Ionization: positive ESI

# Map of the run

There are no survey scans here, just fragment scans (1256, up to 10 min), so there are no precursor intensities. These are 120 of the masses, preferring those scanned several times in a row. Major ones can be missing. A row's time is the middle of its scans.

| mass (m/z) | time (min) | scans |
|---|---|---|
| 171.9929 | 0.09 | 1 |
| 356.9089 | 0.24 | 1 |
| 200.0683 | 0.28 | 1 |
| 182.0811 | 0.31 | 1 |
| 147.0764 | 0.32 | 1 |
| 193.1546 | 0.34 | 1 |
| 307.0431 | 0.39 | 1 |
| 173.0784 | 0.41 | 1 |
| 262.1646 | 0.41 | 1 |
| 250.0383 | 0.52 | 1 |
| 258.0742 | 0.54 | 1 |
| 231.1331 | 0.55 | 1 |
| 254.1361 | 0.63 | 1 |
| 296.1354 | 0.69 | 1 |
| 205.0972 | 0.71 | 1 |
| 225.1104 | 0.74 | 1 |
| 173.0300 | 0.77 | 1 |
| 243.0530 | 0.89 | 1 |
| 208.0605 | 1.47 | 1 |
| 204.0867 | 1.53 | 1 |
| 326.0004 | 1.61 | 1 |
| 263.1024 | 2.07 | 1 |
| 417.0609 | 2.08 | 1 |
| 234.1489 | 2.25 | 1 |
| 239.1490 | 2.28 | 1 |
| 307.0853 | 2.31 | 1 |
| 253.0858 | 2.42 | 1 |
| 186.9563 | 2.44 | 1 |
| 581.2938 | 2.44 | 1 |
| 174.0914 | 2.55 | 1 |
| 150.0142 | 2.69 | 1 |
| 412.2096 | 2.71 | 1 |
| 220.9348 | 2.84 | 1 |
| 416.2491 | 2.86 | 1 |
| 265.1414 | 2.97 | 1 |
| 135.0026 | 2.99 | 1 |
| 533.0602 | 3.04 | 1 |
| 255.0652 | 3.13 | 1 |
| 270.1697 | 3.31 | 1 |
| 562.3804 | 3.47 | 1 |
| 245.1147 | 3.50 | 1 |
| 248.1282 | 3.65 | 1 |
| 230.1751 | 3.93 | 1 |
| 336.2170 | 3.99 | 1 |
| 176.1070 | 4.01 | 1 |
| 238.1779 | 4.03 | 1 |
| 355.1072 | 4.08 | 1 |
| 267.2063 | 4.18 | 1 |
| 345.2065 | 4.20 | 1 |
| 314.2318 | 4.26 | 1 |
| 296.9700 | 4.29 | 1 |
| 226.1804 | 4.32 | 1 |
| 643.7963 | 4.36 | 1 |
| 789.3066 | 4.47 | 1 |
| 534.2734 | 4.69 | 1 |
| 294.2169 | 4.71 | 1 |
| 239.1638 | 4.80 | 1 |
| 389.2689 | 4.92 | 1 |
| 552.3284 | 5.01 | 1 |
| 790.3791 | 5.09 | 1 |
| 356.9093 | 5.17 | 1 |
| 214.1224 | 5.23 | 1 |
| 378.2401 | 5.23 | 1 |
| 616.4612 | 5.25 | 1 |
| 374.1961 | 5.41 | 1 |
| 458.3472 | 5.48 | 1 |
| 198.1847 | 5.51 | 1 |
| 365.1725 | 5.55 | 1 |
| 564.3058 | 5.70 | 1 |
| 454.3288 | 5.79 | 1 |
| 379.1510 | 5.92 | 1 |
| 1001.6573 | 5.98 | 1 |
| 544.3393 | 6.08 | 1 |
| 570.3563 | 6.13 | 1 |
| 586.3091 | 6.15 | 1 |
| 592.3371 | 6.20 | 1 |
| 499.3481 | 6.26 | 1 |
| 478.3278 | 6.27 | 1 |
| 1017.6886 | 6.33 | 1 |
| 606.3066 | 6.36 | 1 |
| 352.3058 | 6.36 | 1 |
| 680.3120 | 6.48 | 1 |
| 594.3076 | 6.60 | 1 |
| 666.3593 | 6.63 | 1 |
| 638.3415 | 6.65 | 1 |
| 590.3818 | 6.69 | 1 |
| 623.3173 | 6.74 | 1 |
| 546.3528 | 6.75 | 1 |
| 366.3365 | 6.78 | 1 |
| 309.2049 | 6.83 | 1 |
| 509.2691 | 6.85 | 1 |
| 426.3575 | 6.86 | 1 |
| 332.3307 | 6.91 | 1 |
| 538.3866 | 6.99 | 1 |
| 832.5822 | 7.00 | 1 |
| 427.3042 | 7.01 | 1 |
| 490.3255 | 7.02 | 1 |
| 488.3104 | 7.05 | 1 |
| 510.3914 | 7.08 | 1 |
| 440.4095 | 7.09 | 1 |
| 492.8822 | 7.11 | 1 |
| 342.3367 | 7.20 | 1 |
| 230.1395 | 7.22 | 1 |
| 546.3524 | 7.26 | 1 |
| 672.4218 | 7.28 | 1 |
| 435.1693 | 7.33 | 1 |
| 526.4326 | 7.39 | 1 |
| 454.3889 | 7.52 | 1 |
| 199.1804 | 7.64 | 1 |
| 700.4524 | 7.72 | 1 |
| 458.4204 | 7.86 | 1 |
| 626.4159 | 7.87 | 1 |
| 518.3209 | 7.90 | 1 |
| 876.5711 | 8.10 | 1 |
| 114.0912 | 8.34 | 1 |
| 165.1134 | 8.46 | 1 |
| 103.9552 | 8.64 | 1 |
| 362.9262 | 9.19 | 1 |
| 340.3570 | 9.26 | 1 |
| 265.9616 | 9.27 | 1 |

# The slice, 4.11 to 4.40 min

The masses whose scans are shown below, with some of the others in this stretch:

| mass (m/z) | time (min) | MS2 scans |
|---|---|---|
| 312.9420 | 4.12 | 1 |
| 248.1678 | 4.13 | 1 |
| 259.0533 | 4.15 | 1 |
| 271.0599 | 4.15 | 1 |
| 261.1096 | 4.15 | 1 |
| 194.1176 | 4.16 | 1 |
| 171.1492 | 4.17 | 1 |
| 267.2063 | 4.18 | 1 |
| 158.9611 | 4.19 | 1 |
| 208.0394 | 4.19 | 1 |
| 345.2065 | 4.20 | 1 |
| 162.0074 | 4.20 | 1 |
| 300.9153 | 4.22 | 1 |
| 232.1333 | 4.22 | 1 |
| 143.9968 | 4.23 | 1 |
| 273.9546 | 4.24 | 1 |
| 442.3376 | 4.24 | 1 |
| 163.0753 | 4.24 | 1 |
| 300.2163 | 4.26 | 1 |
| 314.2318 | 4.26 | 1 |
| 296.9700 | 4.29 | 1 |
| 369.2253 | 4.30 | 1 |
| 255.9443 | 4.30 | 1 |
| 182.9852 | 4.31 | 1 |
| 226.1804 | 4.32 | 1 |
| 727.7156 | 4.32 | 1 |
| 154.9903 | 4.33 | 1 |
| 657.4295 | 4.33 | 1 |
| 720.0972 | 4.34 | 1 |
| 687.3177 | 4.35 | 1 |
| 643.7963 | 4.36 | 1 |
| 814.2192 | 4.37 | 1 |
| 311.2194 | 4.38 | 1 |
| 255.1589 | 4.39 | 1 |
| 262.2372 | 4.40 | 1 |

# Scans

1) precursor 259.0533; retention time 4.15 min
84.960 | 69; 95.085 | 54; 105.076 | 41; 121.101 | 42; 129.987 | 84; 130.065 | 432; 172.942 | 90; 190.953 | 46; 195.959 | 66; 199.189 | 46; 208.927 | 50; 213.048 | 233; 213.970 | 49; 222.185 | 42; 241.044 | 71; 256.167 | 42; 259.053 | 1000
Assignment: [M+H]+ of C13H10N2O2S; best candidate, uncertain: 2-(1H-indol-3-ylmethyl)-1,3-thiazole-4-carboxylic acid, O=C(O)c1csc(Cc2c[nH]c3ccccc23)n1. Estimated probability 0.61.
Annotated peaks:
  130.065 = C9H8N+
  213.048 = C12H9N2S+ loss of CH2O2
  241.044 = C13H9N2OS+ loss of H2O
  259.053 = precursor
Ranked candidates for C13H10N2O2S [M+H]+:
  2-(1H-indol-3-ylmethyl)-1,3-thiazole-4-carboxylic acid, O=C(O)c1csc(Cc2c[nH]c3ccccc23)n1: 61%
  other: 39%

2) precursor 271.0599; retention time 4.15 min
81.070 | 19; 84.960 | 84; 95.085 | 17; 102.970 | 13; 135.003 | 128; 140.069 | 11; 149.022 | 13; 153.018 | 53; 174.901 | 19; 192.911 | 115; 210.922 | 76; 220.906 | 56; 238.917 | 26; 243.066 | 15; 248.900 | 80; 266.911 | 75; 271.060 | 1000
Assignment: Precursor loses CO to 243.066. By mass alone: 81.070 C6H9+. Formula: undetermined. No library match.

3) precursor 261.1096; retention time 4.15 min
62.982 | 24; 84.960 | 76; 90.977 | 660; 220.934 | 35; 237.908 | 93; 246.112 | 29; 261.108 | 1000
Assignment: Reads as inorganic or metal-containing ion. Estimated probability 0.80.

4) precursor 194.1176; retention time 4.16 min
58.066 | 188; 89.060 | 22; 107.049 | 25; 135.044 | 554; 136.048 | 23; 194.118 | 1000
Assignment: [M]+ of C11H16NO2; best candidate, uncertain: (4-carboxyphenyl)methyl-trimethylazanium, C[N+](C)(C)Cc1ccc(C(=O)O)cc1. Estimated probability 0.58.
Annotated peaks:
  58.066 = C3H8N+
  107.049 = C7H7O+ loss of C4H9NO
  135.044 = C8H7O2+ loss of C3H9N
  194.118 = precursor
Ranked candidates for C11H16NO2 [M]+:
  (4-carboxyphenyl)methyl-trimethylazanium, C[N+](C)(C)Cc1ccc(C(=O)O)cc1: 58%
  (3-carboxyphenyl)methyl-trimethylazanium, C[N+](C)(C)Cc1cccc(C(=O)O)c1: 6%
  other: 36%

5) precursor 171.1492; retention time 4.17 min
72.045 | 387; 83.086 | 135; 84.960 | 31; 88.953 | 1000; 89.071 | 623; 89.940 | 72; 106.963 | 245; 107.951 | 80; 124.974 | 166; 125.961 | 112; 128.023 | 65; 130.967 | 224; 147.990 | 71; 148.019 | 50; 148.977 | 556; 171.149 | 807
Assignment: Best ion formula, uncertain: C9H19N2O+. A better scan would help confirm this. Much of the strong signal is not assigned to this ion.

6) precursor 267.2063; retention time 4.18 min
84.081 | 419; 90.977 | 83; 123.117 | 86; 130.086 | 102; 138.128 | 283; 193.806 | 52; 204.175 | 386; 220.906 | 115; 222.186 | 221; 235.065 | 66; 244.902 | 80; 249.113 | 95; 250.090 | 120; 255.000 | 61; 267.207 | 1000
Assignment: [M+H]+ of C15H26N2O2; best candidate, uncertain: 2-amino-6-(2-pentylpyrrol-1-yl)hexanoic acid, CCCCCc1cccn1CCCCC(N)C(=O)O. Estimated probability 0.61. Likely class: Carboxylic acids and derivatives.
Annotated peaks:
  84.081 = C5H10N+
  123.117 = C9H15+
  130.086 = C6H12NO2+
  138.128 = C9H16N+
  204.175 = C14H22N+ loss of CH5NO2
  222.186 = C14H24NO+ loss of CH3NO
  267.207 = precursor
Ranked candidates for C15H26N2O2 [M+H]+:
  2-amino-6-(2-pentylpyrrol-1-yl)hexanoic acid, CCCCCc1cccn1CCCCC(N)C(=O)O: 61%
  CCCC=CCC=CC=NCCCCC(N)C(=O)O (in silico): 3%
  other: 36%

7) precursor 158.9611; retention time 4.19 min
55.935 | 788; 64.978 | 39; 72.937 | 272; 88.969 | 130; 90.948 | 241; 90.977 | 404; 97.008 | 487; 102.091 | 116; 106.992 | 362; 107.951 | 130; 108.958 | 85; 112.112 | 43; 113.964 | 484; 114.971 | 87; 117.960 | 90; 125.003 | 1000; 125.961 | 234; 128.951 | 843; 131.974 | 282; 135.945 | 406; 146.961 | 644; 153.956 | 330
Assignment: Reads as inorganic or metal-containing ion. Estimated probability 0.80.

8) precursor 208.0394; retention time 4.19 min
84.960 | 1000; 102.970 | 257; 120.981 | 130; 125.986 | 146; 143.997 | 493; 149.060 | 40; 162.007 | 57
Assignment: Probably not a sample metabolite as such: calcium adduct ion, CaC7H10N3O2+. Estimated probability 0.80.

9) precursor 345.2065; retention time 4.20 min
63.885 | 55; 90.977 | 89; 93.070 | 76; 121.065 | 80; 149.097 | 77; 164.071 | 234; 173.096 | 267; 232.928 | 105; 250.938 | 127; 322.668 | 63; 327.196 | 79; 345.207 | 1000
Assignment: Composition C21H29O4+; not identified further. A better scan would help confirm this.

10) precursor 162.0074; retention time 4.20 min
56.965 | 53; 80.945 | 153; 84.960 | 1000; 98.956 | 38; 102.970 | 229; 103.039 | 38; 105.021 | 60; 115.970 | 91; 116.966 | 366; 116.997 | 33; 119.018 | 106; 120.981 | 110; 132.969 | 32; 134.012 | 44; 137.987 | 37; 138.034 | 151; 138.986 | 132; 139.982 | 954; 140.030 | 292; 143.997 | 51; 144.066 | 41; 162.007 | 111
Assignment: Reads as inorganic or metal-containing ion. Estimated probability 0.80.

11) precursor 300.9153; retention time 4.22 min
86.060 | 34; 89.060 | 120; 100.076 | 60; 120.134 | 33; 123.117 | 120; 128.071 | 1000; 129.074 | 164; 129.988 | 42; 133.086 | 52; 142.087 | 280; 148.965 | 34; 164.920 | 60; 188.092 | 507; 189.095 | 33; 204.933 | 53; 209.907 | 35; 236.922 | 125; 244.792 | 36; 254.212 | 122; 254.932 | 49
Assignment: By mass alone: 100.076 C5H10NO+, 89.060 C4H9O2+. Formula: undetermined. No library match.

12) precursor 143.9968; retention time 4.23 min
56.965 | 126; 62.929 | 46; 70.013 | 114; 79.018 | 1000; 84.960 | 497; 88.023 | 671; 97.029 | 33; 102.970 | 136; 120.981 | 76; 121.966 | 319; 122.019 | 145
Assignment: Reads as inorganic or metal-containing ion. A better scan would help confirm this. Estimated probability 0.78.

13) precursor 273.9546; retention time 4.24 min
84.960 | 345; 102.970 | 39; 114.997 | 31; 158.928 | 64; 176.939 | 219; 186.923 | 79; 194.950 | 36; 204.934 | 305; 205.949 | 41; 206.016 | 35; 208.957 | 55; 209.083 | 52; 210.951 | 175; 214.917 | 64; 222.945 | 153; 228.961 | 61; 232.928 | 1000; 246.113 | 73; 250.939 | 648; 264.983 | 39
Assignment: Reads as inorganic or metal-containing ion. Estimated probability 0.80.

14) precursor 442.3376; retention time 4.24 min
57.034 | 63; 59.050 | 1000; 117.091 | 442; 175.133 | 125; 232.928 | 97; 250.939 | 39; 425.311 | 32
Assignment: [M+NH4]+ of C21H44O8, probably PPG (7), CC(O)COC(C)COC(C)COC(C)COC(C)COC(C)COC(C)CO. Estimated probability 0.84. Likely class: Organooxygen compounds.
Annotated peaks:
  57.034 = C3H5O+
  59.050 = C3H7O+
  117.091 = C6H13O2+
  175.133 = C9H19O3+
Ranked candidates for C21H44O8 [M+NH4]+:
  PPG (7), CC(O)COC(C)COC(C)COC(C)COC(C)COC(C)COC(C)CO: 84%
  CC(O)COCC(C)OCC(C)OCC(C)OCC(C)OCC(C)OCC(C)O: 3%
  other: 13%

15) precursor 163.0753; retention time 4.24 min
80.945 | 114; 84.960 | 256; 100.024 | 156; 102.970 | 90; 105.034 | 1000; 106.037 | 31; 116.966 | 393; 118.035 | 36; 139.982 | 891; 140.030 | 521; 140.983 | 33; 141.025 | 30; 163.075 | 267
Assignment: Composition C10H11O2+; not identified further. A better scan would help confirm this. Much of the strong signal is not assigned to this ion.

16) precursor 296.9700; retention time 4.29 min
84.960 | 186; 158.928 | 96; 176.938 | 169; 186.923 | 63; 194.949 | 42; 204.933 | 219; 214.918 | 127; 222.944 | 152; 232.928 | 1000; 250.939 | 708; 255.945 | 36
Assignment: Reads as inorganic or metal-containing ion. Estimated probability 0.80.

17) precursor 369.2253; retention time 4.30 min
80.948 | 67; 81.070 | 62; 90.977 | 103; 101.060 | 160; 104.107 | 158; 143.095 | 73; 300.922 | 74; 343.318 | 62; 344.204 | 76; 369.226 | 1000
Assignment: Best ion formula, uncertain: C18H34NaO6+. A better scan would help confirm this.

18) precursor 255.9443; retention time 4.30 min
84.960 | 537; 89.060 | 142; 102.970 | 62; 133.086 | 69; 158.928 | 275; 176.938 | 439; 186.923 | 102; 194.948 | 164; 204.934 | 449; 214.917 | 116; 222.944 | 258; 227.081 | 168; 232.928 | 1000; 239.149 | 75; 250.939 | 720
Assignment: Reads as inorganic or metal-containing ion. Estimated probability 0.80.

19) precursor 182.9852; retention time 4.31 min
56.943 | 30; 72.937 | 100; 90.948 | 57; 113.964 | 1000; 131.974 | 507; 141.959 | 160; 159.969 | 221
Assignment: Reads as inorganic or metal-containing ion. Estimated probability 0.80.

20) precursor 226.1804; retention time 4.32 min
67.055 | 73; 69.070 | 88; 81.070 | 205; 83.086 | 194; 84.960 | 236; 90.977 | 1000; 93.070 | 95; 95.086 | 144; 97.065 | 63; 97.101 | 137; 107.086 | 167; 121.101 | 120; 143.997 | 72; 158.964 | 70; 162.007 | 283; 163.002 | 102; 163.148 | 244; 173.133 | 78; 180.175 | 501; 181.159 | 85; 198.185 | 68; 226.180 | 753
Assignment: Best ion formula, uncertain: C13H24NO2+. Estimated probability 0.88.
Annotated peaks:
  67.055 = C5H7+
  69.070 = C5H9+
  81.070 = C6H9+
  83.086 = C6H11+
  93.070 = C7H9+
  95.086 = C7H11+
  97.065 = C6H9O+
  97.101 = C7H13+
  107.086 = C8H11+
  121.101 = C9H13+
  163.148 = C12H19+ loss of CH5NO2
  173.133 = C13H17+ loss of 2 H2O + NH3
  180.175 = C12H22N+ loss of CH2O2
  181.159 = C12H21O+ loss of CH3NO
  198.185 = C12H24NO+ loss of CO
  226.180 = precursor

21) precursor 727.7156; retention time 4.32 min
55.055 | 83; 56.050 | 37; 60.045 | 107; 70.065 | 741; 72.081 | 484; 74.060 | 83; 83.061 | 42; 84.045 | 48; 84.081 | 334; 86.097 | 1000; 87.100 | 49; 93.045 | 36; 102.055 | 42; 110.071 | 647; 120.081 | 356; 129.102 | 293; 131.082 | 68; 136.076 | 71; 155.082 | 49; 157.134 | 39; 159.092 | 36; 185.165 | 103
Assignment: By mass alone: 136.076 C8H10NO+, 131.082 C5H11N2O2+, 129.102 C6H13N2O+, 120.081 C8H10N+, 110.071 C5H8N3+, 86.097 C5H12N+, 84.081 C5H10N+, 74.060 C3H8NO+, 72.081 C4H10N+, 70.065 C4H8N+, 60.045 C2H6NO+, 55.055 C4H7+. Often a marker: 120.081 (phenylalanine immonium), 110.071 (histidine immonium), 86.097 (leucine or isoleucine immonium); isomers are possible. Formula: undetermined. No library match.

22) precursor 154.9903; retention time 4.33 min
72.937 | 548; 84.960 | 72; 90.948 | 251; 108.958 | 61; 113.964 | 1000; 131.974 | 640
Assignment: Reads as inorganic or metal-containing ion. Estimated probability 0.80.

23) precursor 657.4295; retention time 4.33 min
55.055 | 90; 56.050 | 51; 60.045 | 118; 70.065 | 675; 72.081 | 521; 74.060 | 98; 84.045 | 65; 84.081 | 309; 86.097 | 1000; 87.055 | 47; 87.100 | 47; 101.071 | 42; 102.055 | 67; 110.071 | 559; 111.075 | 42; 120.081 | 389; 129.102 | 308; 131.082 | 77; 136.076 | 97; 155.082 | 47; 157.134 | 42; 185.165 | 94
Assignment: By mass alone: 136.076 C8H10NO+, 131.082 C5H11N2O2+, 129.102 C6H13N2O+, 120.081 C8H10N+, 110.071 C5H8N3+, 102.055 C4H8NO2+, 86.097 C5H12N+, 84.081 C5H10N+, 84.045 C4H6NO+, 74.060 C3H8NO+, 72.081 C4H10N+, 70.065 C4H8N+, 60.045 C2H6NO+, 56.050 C3H6N+, 55.055 C4H7+. Often a marker: 120.081 (phenylalanine immonium), 110.071 (histidine immonium), 86.097 (leucine or isoleucine immonium); isomers are possible. Formula: undetermined. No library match.

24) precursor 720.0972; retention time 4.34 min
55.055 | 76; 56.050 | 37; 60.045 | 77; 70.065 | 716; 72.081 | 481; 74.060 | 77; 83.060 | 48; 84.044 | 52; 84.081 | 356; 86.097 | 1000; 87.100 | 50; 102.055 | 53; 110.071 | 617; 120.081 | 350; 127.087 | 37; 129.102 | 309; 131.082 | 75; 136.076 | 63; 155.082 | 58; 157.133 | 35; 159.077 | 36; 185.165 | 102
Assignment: By mass alone: 155.082 C7H11N2O2+, 136.076 C8H10NO+, 131.082 C5H11N2O2+, 129.102 C6H13N2O+, 120.081 C8H10N+, 110.071 C5H8N3+, 102.055 C4H8NO2+, 86.097 C5H12N+, 84.081 C5H10N+, 84.044 C4H6NO+, 74.060 C3H8NO+, 72.081 C4H10N+, 70.065 C4H8N+, 60.045 C2H6NO+, 55.055 C4H7+. Often a marker: 120.081 (phenylalanine immonium), 110.071 (histidine immonium), 86.097 (leucine or isoleucine immonium); isomers are possible. Formula: undetermined. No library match.

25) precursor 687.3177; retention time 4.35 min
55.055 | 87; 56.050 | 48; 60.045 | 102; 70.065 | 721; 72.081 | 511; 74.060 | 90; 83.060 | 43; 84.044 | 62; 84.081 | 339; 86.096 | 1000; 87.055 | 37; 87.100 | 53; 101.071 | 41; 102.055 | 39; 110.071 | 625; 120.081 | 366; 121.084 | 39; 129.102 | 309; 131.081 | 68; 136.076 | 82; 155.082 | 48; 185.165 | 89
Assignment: By mass alone: 136.076 C8H10NO+, 131.081 C5H11N2O2+, 129.102 C6H13N2O+, 120.081 C8H10N+, 110.071 C5H8N3+, 86.096 C5H12N+, 84.081 C5H10N+, 84.044 C4H6NO+, 74.060 C3H8NO+, 72.081 C4H10N+, 70.065 C4H8N+, 60.045 C2H6NO+, 55.055 C4H7+. Often a marker: 120.081 (phenylalanine immonium), 110.071 (histidine immonium), 86.096 (leucine or isoleucine immonium); isomers are possible. Formula candidates: C41H43N4O6+, score 0.12. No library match.

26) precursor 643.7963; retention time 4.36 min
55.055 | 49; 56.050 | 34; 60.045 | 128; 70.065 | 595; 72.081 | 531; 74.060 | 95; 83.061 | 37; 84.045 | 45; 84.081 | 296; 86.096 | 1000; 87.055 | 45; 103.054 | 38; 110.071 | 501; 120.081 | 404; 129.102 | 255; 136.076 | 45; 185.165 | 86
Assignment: By mass alone: 129.102 C6H13N2O+, 120.081 C8H10N+, 110.071 C5H8N3+, 86.096 C5H12N+, 84.081 C5H10N+, 74.060 C3H8NO+, 72.081 C4H10N+, 70.065 C4H8N+, 60.045 C2H6NO+. Often a marker: 120.081 (phenylalanine immonium), 110.071 (histidine immonium), 86.096 (leucine or isoleucine immonium); isomers are possible. Formula: undetermined. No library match.

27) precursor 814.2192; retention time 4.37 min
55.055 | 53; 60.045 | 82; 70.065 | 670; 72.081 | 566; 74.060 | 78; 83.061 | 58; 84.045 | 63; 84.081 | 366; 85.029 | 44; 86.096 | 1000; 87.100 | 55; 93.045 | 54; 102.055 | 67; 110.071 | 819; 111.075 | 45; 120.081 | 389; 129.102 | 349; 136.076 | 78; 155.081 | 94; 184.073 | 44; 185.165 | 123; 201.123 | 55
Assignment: By mass alone: 155.081 C7H11N2O2+, 136.076 C8H10NO+, 129.102 C6H13N2O+, 120.081 C8H10N+, 110.071 C5H8N3+, 102.055 C4H8NO2+, 93.045 C5H5N2+, 86.096 C5H12N+, 84.081 C5H10N+, 84.045 C4H6NO+, 83.061 C4H7N2+, 74.060 C3H8NO+, 72.081 C4H10N+, 70.065 C4H8N+, 60.045 C2H6NO+, 55.055 C4H7+. Often a marker: 120.081 (phenylalanine immonium), 110.071 (histidine immonium), 84.081 (lysine or pipecolate immonium); isomers are possible. Formula: undetermined. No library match.

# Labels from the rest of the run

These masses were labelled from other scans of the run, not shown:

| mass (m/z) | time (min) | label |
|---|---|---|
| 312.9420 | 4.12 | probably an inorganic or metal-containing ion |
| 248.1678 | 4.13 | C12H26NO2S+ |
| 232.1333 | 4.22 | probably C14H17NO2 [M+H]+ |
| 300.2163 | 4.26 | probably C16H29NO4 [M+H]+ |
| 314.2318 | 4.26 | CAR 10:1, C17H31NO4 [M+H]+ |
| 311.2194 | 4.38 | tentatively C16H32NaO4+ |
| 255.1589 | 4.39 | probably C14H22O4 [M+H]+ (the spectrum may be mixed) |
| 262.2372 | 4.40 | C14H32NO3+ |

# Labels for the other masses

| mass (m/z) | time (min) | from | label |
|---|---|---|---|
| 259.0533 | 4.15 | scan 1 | tentatively 2-(1H-indol-3-ylmethyl)-1,3-thiazole-4-carboxylic acid, C13H10N2O2S [M+H]+ |
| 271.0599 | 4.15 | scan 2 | unknown |
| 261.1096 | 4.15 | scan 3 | probably an inorganic or metal-containing ion |
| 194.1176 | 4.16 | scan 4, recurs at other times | tentatively (4-carboxyphenyl)methyl-trimethylazanium, C11H16NO2 [M]+, usually a lab contaminant (perhaps background, or a peak's tail) |
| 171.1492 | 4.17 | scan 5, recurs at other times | tentatively C9H19N2O+ (the spectrum may be mixed) (perhaps background, or a peak's tail) |
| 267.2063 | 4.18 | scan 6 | tentatively 2-amino-6-(2-pentylpyrrol-1-yl)hexanoic acid, C15H26N2O2 [M+H]+ |
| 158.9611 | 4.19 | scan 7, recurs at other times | probably an inorganic or metal-containing ion (perhaps background, or a peak's tail) |
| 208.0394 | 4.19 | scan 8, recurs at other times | probably a calcium adduct ion (perhaps background, or a peak's tail) |
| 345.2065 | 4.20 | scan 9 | probably C21H29O4+ |
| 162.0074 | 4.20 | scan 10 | probably an inorganic or metal-containing ion |
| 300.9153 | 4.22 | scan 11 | unknown |
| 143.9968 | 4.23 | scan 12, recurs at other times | probably an inorganic or metal-containing ion (perhaps background, or a peak's tail) |
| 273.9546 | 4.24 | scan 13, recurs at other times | probably an inorganic or metal-containing ion (perhaps background, or a peak's tail) |
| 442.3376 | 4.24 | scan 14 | likely PPG (7), C21H44O8 [M+NH4]+, usually a lab contaminant |
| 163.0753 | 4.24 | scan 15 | probably C10H11O2+ (the spectrum may be mixed) |
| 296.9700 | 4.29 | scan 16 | probably an inorganic or metal-containing ion |
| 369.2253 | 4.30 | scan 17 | tentatively C18H34NaO6+ |
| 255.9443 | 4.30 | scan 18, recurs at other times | probably an inorganic or metal-containing ion (perhaps background, or a peak's tail) |
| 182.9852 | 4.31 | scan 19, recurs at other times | probably an inorganic or metal-containing ion (perhaps background, or a peak's tail) |
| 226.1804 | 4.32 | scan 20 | tentatively C13H24NO2+ |
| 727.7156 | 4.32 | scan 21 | unknown |
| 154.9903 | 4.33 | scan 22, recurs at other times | probably an inorganic or metal-containing ion (perhaps background, or a peak's tail) |
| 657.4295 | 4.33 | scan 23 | unknown |
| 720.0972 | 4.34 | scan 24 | unknown |
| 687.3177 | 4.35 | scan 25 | unknown |
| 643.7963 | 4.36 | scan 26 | unknown |
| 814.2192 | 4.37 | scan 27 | unknown |